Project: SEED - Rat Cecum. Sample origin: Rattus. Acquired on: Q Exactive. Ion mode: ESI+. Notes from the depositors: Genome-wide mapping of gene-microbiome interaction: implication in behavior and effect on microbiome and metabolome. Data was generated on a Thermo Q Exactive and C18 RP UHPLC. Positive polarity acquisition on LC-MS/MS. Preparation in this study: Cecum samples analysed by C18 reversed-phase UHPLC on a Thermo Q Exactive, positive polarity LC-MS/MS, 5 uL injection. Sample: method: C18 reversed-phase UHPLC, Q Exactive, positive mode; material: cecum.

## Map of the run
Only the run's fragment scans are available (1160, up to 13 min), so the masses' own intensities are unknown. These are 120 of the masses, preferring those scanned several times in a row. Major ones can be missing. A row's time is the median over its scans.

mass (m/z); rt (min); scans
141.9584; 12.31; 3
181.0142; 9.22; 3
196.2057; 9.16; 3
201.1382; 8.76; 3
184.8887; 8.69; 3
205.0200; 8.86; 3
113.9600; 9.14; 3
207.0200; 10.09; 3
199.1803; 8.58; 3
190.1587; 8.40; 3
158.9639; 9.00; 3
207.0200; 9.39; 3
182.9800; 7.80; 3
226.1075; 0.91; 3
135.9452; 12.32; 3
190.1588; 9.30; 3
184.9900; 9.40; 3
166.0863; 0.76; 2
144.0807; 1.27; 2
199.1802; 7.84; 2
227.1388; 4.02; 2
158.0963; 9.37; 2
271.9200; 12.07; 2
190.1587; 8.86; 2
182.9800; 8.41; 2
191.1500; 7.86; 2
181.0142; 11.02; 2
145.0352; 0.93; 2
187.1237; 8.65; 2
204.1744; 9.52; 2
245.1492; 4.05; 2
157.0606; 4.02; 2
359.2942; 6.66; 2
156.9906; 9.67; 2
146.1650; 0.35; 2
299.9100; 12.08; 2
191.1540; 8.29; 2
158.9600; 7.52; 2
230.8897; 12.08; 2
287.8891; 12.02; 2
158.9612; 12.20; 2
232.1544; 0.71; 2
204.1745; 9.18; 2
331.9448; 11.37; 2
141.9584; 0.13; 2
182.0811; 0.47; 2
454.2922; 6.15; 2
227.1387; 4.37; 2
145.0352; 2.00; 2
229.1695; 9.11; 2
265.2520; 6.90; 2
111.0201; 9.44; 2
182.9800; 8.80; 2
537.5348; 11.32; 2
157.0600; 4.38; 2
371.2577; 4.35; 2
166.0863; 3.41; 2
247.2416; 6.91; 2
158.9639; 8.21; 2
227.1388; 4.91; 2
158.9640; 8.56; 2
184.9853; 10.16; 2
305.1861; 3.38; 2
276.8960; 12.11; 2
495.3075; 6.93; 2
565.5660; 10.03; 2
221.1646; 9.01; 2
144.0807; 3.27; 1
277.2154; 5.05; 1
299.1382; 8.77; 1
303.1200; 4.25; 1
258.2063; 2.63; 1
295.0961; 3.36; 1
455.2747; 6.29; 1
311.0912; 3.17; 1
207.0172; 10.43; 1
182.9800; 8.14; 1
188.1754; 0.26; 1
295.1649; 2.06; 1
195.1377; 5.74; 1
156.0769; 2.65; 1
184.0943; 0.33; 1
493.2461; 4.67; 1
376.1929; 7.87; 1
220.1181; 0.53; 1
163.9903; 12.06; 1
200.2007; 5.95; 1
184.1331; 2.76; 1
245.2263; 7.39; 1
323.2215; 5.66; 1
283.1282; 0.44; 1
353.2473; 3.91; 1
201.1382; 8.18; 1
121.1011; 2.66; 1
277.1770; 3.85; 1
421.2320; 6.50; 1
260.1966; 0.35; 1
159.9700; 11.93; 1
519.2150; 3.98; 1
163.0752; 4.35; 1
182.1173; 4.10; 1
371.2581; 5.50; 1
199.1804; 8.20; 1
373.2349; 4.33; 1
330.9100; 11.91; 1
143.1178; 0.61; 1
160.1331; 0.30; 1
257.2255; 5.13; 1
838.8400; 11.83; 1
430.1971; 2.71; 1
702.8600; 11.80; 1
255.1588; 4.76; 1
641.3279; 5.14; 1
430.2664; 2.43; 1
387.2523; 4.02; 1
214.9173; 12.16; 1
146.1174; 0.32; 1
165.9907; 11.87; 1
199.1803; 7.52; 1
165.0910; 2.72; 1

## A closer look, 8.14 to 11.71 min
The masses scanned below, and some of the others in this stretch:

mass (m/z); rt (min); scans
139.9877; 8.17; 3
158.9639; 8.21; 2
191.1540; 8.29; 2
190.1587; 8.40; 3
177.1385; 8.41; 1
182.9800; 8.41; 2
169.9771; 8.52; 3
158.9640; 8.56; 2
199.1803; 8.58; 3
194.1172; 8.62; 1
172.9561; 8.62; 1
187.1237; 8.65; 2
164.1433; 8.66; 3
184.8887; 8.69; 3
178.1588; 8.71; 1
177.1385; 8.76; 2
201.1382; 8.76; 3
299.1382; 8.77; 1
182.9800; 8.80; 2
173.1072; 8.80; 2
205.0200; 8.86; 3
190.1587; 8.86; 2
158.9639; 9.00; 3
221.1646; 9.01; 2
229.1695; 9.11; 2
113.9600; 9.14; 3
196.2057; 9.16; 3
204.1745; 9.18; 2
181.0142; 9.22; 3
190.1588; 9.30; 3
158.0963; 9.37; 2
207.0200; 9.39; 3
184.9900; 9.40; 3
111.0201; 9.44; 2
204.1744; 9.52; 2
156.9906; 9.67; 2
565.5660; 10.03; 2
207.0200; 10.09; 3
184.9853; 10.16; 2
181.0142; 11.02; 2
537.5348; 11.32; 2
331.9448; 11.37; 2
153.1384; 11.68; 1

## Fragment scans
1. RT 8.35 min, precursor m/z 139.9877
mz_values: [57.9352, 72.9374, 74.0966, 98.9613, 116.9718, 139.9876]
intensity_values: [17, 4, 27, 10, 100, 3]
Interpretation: Reads as inorganic or metal-containing ion. A better scan would help confirm this.

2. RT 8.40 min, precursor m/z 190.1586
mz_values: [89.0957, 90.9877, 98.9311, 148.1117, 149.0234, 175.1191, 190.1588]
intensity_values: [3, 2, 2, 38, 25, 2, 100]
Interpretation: Composition C13H20N+; not identified further. A better scan would help confirm this.
Assigned peaks: 190.1588 precursor | 148.1117 C10H14N+

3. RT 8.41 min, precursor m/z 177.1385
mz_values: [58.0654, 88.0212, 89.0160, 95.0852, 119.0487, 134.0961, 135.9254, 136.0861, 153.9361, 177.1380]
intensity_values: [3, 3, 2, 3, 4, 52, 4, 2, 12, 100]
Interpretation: Likely formula C11H16N2 ([M+H]+, ion C11H17N2+).
Ranked candidates for C11H16N2 [M+H]+: 1-(3-Methylphenyl)piperazine, Cc1cccc(N2CCNCC2)c1 (20%) | 1-(4-methylphenyl)piperazine, Cc1ccc(N2CCNCC2)cc1 (5%) | Ortho-Methylphenylpiperazine, Cc1ccccc1N1CCNCC1 (3%) | 1-methyl-3-phenylpiperazine, CN1CCNC(c2ccccc2)C1 (3%) | other (69%)
Assigned peaks: 177.1380 precursor | 134.0961 C9H12N+ | 95.0852 C7H11+ | 58.0654 C3H8N+

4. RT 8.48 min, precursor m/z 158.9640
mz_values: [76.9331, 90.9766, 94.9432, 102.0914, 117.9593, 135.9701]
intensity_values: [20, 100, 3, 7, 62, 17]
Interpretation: Reads as salt cluster ion.

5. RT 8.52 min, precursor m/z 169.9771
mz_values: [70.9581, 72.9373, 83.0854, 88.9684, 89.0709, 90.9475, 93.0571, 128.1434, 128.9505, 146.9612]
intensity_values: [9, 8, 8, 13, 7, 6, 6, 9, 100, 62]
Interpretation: Reads as inorganic or metal-containing ion.

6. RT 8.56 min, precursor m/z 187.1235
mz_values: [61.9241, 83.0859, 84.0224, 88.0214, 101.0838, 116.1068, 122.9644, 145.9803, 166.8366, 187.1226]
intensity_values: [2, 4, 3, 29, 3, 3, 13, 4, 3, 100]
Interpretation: Low-mass fragments fit 83.0859 C6H11+.

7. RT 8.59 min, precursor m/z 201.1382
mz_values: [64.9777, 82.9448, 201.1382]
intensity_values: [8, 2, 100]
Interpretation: Tentative composition C13H17N2+. A better scan would help confirm this.

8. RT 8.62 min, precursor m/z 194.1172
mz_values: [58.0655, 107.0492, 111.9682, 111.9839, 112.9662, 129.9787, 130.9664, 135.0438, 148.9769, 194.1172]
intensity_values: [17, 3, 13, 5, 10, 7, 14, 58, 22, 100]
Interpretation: Likely formula C11H16NO2 ([M]+, ion C11H16NO2+).
Ranked candidates for C11H16NO2 [M]+: (4-carboxyphenyl)methyl-trimethylazanium, C[N+](C)(C)Cc1ccc(C(=O)O)cc1 (53%) | other (47%)
Assigned peaks: 194.1172 precursor | 135.0438 C8H7O2+ | 107.0492 C7H7O+ | 58.0655 C3H8N+

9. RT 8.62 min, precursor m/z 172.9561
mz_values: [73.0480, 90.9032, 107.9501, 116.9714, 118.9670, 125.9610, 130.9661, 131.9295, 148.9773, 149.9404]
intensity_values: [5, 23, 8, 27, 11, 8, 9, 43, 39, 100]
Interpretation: Reads as inorganic or metal-containing ion.

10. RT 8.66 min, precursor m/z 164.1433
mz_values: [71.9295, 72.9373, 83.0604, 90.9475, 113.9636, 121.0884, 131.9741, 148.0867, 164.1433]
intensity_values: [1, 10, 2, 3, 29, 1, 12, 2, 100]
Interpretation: Reads as inorganic or metal-containing ion.

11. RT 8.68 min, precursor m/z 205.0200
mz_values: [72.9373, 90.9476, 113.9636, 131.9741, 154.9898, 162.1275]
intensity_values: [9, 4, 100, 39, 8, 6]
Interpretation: Reads as inorganic or metal-containing ion.

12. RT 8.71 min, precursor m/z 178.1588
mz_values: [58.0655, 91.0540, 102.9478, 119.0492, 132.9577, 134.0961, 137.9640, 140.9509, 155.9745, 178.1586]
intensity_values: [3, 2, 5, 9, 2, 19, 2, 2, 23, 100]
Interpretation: Tentative composition C12H20N+.

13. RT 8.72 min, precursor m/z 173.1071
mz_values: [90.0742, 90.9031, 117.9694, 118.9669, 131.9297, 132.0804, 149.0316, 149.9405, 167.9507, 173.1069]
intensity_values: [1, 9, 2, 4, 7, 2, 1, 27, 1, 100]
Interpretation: Reads as inorganic or metal-containing ion.

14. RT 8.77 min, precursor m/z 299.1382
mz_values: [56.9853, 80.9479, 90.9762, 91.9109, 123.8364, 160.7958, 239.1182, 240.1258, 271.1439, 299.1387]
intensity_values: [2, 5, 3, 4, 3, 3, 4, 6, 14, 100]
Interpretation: Tentative composition C17H19N2O3+.
Ranked candidates for C17H18N2O3 [M+H]+: COCC(=Cc1cncc(-c2ccc(CC=O)cn2)c1)OC (16%) | other (84%)
Assigned peaks: 299.1387 precursor | 271.1439 C16H19N2O2+ | 240.1258 C15H16N2O+• | 239.1182 C15H15N2O+

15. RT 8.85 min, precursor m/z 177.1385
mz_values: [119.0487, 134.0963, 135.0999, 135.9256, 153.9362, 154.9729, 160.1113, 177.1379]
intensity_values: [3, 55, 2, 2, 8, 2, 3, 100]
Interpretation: Likely formula C11H16N2 ([M+H]+, ion C11H17N2+).
Ranked candidates for C11H16N2 [M+H]+: 1-(3-Methylphenyl)piperazine, Cc1cccc(N2CCNCC2)c1 (20%) | 1-(4-methylphenyl)piperazine, Cc1ccc(N2CCNCC2)cc1 (5%) | Ortho-Methylphenylpiperazine, Cc1ccccc1N1CCNCC1 (3%) | 1-methyl-3-phenylpiperazine, CN1CCNC(c2ccccc2)C1 (3%) | other (69%)
Assigned peaks: 177.1379 precursor | 160.1113 C11H14N+ | 134.0963 C9H12N+

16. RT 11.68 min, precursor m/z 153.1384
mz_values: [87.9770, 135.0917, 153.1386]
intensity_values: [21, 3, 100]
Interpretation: Tentative composition C9H17N2+. A better scan would help confirm this.

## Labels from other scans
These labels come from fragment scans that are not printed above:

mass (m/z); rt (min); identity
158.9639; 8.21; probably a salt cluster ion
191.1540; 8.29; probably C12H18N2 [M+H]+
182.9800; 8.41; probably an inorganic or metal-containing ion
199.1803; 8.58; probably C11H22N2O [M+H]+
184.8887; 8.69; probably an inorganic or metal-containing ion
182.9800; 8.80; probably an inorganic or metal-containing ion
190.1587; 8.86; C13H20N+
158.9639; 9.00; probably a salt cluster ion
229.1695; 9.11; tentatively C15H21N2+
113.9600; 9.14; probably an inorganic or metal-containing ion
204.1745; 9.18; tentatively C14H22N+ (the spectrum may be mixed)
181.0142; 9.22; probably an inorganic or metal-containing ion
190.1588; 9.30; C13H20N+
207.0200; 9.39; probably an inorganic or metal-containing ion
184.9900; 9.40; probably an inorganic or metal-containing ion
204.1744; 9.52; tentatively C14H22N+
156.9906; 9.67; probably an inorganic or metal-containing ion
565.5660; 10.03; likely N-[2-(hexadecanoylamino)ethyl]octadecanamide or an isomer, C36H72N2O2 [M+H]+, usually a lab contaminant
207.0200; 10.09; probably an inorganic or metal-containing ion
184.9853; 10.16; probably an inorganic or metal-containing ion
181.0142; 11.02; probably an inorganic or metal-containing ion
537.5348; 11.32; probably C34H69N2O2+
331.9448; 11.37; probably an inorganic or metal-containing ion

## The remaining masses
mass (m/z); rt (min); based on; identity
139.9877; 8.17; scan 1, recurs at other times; probably an inorganic or metal-containing ion (perhaps background, or a peak's tail)
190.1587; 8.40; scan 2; probably C13H20N+
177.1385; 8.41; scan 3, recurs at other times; probably C11H16N2 [M+H]+ (perhaps background, or a peak's tail)
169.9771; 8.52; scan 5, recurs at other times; probably an inorganic or metal-containing ion (perhaps background, or a peak's tail)
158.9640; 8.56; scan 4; probably a salt cluster ion
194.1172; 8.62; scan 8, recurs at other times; probably C11H16NO2 [M]+ (perhaps background, or a peak's tail)
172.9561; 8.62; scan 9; probably an inorganic or metal-containing ion
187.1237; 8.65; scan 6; no label
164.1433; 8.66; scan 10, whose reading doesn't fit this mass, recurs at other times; no label (perhaps background, or a peak's tail)
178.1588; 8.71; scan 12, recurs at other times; tentatively C12H20N+ (perhaps background, or a peak's tail)
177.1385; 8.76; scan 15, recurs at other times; probably C11H16N2 [M+H]+ (perhaps background, or a peak's tail)
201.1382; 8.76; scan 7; tentatively C13H17N2+
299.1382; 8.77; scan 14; tentatively C17H19N2O3+
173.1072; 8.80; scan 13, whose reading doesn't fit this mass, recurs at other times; no label (perhaps background, or a peak's tail)
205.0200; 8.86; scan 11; probably an inorganic or metal-containing ion
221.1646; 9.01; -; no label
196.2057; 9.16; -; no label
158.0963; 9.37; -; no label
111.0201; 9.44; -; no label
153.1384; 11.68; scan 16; tentatively C9H17N2+